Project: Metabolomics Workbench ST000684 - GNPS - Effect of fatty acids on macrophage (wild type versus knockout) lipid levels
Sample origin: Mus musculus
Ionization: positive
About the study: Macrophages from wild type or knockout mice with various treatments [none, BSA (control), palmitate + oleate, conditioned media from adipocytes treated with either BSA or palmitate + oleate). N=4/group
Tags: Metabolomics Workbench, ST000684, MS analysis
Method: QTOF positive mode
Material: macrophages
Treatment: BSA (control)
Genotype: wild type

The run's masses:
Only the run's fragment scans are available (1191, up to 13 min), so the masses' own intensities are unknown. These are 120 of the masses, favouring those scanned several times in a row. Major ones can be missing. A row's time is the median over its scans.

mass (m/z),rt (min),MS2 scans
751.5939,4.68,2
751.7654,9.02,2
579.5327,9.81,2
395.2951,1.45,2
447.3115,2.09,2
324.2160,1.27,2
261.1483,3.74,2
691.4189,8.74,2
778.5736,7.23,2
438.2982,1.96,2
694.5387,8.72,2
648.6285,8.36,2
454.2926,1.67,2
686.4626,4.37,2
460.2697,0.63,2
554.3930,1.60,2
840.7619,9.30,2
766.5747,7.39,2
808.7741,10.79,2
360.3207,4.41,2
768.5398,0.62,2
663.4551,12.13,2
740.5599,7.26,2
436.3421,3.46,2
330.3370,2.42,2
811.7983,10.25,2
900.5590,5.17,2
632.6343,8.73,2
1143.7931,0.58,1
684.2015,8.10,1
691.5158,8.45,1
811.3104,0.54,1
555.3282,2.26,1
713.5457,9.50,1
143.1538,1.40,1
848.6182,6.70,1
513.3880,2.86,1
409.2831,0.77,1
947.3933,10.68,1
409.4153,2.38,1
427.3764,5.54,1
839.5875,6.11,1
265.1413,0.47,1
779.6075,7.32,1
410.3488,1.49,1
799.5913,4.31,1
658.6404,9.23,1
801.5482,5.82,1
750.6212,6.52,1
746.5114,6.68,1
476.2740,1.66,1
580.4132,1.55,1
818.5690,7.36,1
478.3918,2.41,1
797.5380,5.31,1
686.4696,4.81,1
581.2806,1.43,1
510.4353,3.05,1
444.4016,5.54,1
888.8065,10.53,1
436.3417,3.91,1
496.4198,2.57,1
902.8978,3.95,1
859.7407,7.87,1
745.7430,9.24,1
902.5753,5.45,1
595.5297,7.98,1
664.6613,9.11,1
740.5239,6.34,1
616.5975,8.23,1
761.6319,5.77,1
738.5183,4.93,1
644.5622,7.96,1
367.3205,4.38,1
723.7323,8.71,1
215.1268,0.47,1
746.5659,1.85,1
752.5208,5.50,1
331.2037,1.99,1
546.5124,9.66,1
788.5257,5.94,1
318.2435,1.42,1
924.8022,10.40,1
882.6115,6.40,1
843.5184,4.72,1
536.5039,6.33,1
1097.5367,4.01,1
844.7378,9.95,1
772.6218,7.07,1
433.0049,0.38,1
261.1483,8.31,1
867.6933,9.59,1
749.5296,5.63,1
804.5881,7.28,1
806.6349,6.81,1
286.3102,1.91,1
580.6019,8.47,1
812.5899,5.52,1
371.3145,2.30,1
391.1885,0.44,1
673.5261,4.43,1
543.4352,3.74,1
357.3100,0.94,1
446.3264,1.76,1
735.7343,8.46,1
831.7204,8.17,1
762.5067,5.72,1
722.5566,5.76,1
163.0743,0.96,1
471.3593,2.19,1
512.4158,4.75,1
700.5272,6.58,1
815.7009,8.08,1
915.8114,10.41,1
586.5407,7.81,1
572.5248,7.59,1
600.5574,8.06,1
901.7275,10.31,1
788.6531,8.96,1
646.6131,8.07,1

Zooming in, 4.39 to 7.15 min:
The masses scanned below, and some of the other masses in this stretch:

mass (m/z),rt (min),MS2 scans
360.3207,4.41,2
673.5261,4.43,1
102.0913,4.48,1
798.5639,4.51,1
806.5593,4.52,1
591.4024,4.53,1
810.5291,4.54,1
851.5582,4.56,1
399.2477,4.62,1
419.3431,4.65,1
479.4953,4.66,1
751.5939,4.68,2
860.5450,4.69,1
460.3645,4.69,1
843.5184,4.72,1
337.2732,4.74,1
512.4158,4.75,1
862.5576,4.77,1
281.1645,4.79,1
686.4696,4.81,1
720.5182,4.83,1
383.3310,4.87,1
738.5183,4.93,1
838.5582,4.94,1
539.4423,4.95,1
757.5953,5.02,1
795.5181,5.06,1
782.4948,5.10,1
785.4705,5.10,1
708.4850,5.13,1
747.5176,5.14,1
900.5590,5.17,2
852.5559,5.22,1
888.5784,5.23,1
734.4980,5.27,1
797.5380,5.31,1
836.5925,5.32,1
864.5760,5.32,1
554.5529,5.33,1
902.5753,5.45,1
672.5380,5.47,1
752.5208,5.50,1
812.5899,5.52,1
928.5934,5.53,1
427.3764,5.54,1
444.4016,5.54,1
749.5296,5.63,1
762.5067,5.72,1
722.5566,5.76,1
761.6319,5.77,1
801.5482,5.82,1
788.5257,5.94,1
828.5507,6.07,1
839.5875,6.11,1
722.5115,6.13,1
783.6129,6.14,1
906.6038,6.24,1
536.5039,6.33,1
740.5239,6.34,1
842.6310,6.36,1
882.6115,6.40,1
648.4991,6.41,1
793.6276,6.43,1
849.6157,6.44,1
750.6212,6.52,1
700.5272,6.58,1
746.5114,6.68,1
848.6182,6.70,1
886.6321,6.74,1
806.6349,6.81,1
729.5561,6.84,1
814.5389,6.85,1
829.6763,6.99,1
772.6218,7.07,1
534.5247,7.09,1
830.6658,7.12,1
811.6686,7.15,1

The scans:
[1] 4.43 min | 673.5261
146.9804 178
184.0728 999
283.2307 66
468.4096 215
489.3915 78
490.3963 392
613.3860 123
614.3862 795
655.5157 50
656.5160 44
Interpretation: Likely formula C37H73N2O6P ([M+H]+, ion C37H74N2O6P+).

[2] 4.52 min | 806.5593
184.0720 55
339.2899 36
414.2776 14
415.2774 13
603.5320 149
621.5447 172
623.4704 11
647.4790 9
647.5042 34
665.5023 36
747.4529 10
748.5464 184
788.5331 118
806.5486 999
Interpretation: Tentatively the lipid PS 36:1;O (C42H80NO11P, [M+H]+). This scan alone may not settle the call. (p = 0.51).
Peak assignments:
  339.2899 C21H39O3+
  603.5320 C39H71O4+
  621.5447 C39H73O5+
  647.4790 C39H68O5P+
  665.5023 C39H69O8+
  748.5464 C40H79NO9P+
  806.5486 C42H81NO11P+ (precursor)

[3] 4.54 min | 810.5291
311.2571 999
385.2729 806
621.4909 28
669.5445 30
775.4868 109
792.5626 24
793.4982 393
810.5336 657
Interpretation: Likely formula C44H73O10P ([M+NH4]+, ion C44H77NO10P+). (p = 0.98). Class: Glycerophospholipids.
Peak assignments:
  311.2571 C19H35O3+
  775.4868 C44H72O9P+
  793.4982 C44H74O10P+
  810.5336 C44H77NO10P+ (precursor)

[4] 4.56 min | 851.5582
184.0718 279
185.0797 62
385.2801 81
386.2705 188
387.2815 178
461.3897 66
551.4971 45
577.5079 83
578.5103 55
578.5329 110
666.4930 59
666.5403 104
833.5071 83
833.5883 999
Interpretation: Ion formula probably C46H80N2O10P+. Another ion of the same compound would help confirm this.

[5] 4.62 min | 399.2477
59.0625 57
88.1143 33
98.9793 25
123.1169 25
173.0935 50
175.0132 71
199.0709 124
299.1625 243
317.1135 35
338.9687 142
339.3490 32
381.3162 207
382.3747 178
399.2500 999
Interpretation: By mass alone: 123.1169 C9H15+. Formula: undetermined. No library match.

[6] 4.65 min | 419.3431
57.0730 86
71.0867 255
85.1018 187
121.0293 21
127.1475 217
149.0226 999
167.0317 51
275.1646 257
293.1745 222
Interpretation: By mass alone: 127.1475 C9H19+, 85.1018 C6H13+. Formula: undetermined. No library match.

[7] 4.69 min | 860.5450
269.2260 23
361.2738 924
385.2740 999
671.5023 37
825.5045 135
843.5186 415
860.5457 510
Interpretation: Ion formula probably C48H79NO10P+.
Peak assignments:
  361.2738 C23H37O3+
  825.5045 C48H74O9P+
  843.5186 C48H76O10P+
  860.5457 C48H79NO10P+ (precursor)

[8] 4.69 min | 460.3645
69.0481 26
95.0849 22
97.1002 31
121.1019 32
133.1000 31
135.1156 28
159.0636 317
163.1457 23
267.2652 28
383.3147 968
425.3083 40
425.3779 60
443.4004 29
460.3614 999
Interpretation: Ion formula probably C25H50NO6+.
Peak assignments:
  383.3147 C23H43O4+
  460.3614 C25H50NO6+ (precursor)

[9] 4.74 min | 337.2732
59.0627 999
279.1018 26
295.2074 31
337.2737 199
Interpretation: Ion formula probably C21H37O3+. May be an in-source fragment. Some main peaks are unassigned, so the spectrum may be mixed.

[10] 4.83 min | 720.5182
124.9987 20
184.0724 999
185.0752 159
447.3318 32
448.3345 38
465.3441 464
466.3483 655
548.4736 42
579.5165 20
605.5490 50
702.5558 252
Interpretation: Tentatively the lipid PS O-32:1 (C38H74NO9P, [M+H]+).

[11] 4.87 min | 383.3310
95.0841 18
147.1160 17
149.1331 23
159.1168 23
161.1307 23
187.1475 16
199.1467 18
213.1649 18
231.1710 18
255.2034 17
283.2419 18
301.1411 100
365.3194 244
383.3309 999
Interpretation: The ion is C27H43O+. (p = 1.00).
Peak assignments:
  147.1160 C11H15+
  149.1331 C11H17+
  159.1168 C12H15+
  187.1475 C14H19+
  213.1649 C16H21+
  283.2419 C21H31+
  365.3194 C27H41+
  383.3309 C27H43O+ (precursor)
Candidates, with the chance of each:
  0.27 7-dehydrodesmosterol, CC(C)=CCCC(C)C1CCC2C3=CC=C4CC(O)CCC4(C)C3CCC21C as [M+H]+
  0.07 24-oxocholesterol (LMST01010133), CC(C)C(=O)CCC(C)C1CCC2C3CC=C4CC(O)CCC4(C)C3CCC12C as [M+H-H2O]+
  0.07 26,27-dehydrozymosterol, CC(CCC=C1CC1)C1CCC2C3=C(CCC21C)C1(C)CCC(O)CC1CC3 as [M+H]+
  0.06 CC=C(C)CCC(C)C1CCC2C3=CC=C4CC(O)CCC4(C)C3CCC21C as [M+H]+
  0.53 not listed

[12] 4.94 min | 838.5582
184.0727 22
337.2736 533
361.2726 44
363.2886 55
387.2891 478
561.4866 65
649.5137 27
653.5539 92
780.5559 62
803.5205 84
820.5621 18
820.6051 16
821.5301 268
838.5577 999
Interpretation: The ion is C46H81NO10P+. (p = 0.98).
Peak assignments:
  184.0727 C5H15NO4P+
  337.2736 C21H37O3+
  361.2726 C23H37O3+
  363.2886 C23H39O3+
  387.2891 C25H39O3+
  561.4866 C36H65O4+
  653.5539 C43H73O4+
  780.5559 C44H79NO8P+
  803.5205 C46H76O9P+
  821.5301 C46H78O10P+
  838.5577 C46H81NO10P+ (precursor)

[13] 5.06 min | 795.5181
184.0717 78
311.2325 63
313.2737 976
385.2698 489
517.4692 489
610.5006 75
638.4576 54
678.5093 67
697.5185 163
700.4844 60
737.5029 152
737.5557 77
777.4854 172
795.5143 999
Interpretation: Ion formula probably C44H76O10P+.
Peak assignments:
  313.2737 C19H37O3+
  385.2698 C18H42O6P+
  697.5185 C40H74O7P+
  795.5143 C44H76O10P+ (precursor)

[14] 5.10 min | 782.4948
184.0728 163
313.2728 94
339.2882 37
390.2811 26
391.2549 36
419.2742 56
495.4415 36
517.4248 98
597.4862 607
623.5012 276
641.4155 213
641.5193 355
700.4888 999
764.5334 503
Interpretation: [M+H]+ of PS 36:5, C42H72NO10P (rule-based lipid annotation).
Peak assignments:
  313.2728 C19H37O3+
  419.2742 C32H35+
  517.4248 C33H57O4+
  623.5012 C41H67O4+
  641.4155 C35H62O8P+
  700.4888 C38H71NO8P+

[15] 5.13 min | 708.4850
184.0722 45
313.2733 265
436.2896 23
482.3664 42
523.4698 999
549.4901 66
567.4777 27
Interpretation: Level 3: PS 30:0 | C36H70NO10P | [M+H]+.
Peak assignments:
  313.2733 C19H37O3+
  523.4698 C33H63O4+
  549.4901 C35H65O4+

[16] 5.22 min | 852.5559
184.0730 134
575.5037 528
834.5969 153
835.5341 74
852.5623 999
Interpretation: The ion is C43H83NO13P+. (p = 0.97).
Peak assignments:
  184.0730 C5H15NO4P+
  575.5037 C37H67O4+
  835.5341 C43H80O13P+
  852.5623 C43H83NO13P+ (precursor)

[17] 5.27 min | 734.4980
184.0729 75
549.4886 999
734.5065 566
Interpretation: phosphatidylserine; PS 32:1; C38H72NO10P; [M+H]+.
Peak assignments:
  549.4886 C35H65O4+

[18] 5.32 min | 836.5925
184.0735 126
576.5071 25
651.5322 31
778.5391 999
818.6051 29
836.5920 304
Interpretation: Ion formula probably C44H84NO13+. The selected precursor is its M+2 isotope peak.

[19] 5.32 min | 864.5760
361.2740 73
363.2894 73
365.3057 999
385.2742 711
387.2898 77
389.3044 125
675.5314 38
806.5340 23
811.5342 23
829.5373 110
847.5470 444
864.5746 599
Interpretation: Ion formula probably C48H83NO10P+.
Peak assignments:
  361.2740 C23H37O3+
  363.2894 C23H39O3+
  365.3057 C23H41O3+
  385.2742 C25H37O3+
  387.2898 C25H39O3+
  389.3044 C25H41O3+
  829.5373 C48H78O9P+
  847.5470 C48H80O10P+
  864.5746 C48H83NO10P+ (precursor)

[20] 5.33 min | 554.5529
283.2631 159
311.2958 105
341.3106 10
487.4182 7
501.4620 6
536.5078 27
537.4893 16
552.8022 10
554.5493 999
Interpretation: Tentative formulas, best first: C35H72NO3+ 0.65. If right, neutral C35H71NO3, [M+H]+. Under C35H72NO3+: assigned ions: 311.2958 C20H39O2+, 283.2631 C18H35O2+. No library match.

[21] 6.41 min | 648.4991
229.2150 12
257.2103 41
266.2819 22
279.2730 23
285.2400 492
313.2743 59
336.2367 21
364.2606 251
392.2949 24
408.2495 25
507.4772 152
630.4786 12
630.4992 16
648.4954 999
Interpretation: The ion is C35H71NO7P+.

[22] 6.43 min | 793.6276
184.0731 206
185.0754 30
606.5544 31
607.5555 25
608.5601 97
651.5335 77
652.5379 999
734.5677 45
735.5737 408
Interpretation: Ion formula probably C46H86N2O6P+. This scan alone may not settle the call.

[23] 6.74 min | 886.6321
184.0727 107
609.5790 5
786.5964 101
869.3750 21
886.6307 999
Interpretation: Ion formula probably C52H89NO8P+. (p = 0.68).
Peak assignments:
  184.0727 C5H15NO4P+
  609.5790 C39H77O4+
  886.6307 C52H89NO8P+ (precursor)

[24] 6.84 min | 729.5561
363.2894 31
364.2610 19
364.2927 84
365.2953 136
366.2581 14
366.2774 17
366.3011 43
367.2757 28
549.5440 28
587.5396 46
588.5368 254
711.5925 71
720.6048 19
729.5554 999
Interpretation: Ion formula probably C40H78N2O7P+.
Peak assignments:
  363.2894 C23H39O3+
  364.2610 C18H39NO4P+
  588.5368 C38H70NO3+
  729.5554 C40H78N2O7P+ (precursor)

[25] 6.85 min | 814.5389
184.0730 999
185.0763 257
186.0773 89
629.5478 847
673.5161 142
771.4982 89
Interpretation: Ion formula probably C45H78NNaO8P+. (p = 0.78).
Peak assignments:
  673.5161 C43H70NaO4+
  771.4982 C43H73NaO8P+

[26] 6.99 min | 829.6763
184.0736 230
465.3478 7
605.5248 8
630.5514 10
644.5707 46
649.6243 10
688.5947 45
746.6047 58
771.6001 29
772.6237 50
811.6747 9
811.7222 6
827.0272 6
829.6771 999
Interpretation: Tentatively the lipid SM 42:2;O3 (C47H93N2O7P, [M+H]+). This scan alone may not settle the call. (p = 0.52).
Peak assignments:
  184.0736 C5H15NO4P+
  649.6243 C41H81N2O3+
  746.6047 C42H85NO7P+
  771.6001 C43H84N2O7P+
  772.6237 C44H87NO7P+
  829.6771 C47H94N2O7P+ (precursor)

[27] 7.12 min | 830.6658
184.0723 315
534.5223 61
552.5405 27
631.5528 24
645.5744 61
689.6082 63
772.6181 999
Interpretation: Tentatively the lipid PC 39:1 (C47H92NO8P, [M+H]+). (p = 0.68).
Peak assignments:
  184.0723 C5H15NO4P+
  534.5223 C35H68NO2+
  689.6082 C44H81O5+
  772.6181 C44H87NO7P+

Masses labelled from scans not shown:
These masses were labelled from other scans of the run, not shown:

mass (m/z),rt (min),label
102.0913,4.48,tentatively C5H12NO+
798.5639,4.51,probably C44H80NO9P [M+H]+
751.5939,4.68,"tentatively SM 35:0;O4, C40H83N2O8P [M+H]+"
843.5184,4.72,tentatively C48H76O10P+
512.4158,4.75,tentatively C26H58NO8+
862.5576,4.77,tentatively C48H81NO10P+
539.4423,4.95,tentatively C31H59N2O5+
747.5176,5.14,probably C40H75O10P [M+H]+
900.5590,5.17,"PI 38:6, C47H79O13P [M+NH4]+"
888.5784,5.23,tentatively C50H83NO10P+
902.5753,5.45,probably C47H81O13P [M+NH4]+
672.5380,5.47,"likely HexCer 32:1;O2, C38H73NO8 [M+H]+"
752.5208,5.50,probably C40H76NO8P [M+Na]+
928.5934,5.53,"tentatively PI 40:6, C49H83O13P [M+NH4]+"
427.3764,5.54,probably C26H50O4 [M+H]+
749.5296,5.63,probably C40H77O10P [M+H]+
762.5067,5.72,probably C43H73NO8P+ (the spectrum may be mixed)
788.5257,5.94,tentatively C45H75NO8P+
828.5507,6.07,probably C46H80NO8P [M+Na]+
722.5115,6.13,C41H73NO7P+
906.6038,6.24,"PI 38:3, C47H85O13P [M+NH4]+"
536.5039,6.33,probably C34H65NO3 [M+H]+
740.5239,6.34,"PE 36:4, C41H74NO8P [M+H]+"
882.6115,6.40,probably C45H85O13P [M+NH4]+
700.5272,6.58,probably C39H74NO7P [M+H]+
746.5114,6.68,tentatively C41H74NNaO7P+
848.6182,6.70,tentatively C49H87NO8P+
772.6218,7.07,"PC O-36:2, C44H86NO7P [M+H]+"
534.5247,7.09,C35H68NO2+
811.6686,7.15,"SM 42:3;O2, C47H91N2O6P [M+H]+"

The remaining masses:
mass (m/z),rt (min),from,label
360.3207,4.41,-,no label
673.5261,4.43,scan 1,probably C37H73N2O6P [M+H]+
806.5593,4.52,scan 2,"tentatively PS 36:1;O, C42H80NO11P [M+H]+"
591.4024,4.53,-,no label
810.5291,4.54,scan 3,probably C44H73O10P [M+NH4]+
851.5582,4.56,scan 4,tentatively C46H80N2O10P+
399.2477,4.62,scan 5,no label
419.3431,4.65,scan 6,no label
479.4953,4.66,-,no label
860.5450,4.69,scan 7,tentatively C48H79NO10P+
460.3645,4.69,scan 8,tentatively C25H50NO6+
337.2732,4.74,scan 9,tentatively C21H37O3+ (the spectrum may be mixed)
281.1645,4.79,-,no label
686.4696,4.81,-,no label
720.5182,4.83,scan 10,"tentatively PS O-32:1, C38H74NO9P [M+H]+"
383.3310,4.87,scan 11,C27H43O+
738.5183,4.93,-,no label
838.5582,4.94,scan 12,C46H81NO10P+
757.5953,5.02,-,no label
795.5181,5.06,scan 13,tentatively C44H76O10P+
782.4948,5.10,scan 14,"PS 36:5, C42H72NO10P [M+H]+"
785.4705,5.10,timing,probably [M+K]+ of the molecule that gives 747.5176 (C40H75O10P)
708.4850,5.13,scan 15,"PS 30:0, C36H70NO10P [M+H]+"
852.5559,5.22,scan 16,C43H83NO13P+
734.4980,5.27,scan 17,"PS 32:1, C38H72NO10P [M+H]+"
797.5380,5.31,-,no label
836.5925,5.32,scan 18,perhaps an isotope peak of C44H84NO13+
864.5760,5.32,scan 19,tentatively C48H83NO10P+
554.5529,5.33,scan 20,no label
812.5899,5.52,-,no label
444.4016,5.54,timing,probably [M+NH4]+ of the molecule that gives 427.3764 (C26H50O4)
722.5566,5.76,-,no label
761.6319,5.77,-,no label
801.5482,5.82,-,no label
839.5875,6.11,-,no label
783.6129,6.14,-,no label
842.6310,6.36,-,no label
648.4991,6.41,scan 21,probably C35H71NO7P+
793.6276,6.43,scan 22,tentatively C46H86N2O6P+
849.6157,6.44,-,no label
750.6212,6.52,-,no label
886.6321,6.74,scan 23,tentatively C52H89NO8P+
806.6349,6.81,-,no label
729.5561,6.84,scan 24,tentatively C40H78N2O7P+
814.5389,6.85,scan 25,tentatively C45H78NNaO8P+
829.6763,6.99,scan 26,"tentatively SM 42:2;O3, C47H93N2O7P [M+H]+"
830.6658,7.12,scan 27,"tentatively PC 39:1, C47H92NO8P [M+H]+"

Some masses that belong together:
- At 5.14 min, 2 masses probably come from one molecule, C40H75O10P: 747.5176 [M+H]+ and 785.4705 [M+K]+.
- At 5.54 min, 2 masses probably come from one molecule, C26H50O4: 427.3764 [M+H]+ and 444.4016 [M+NH4]+.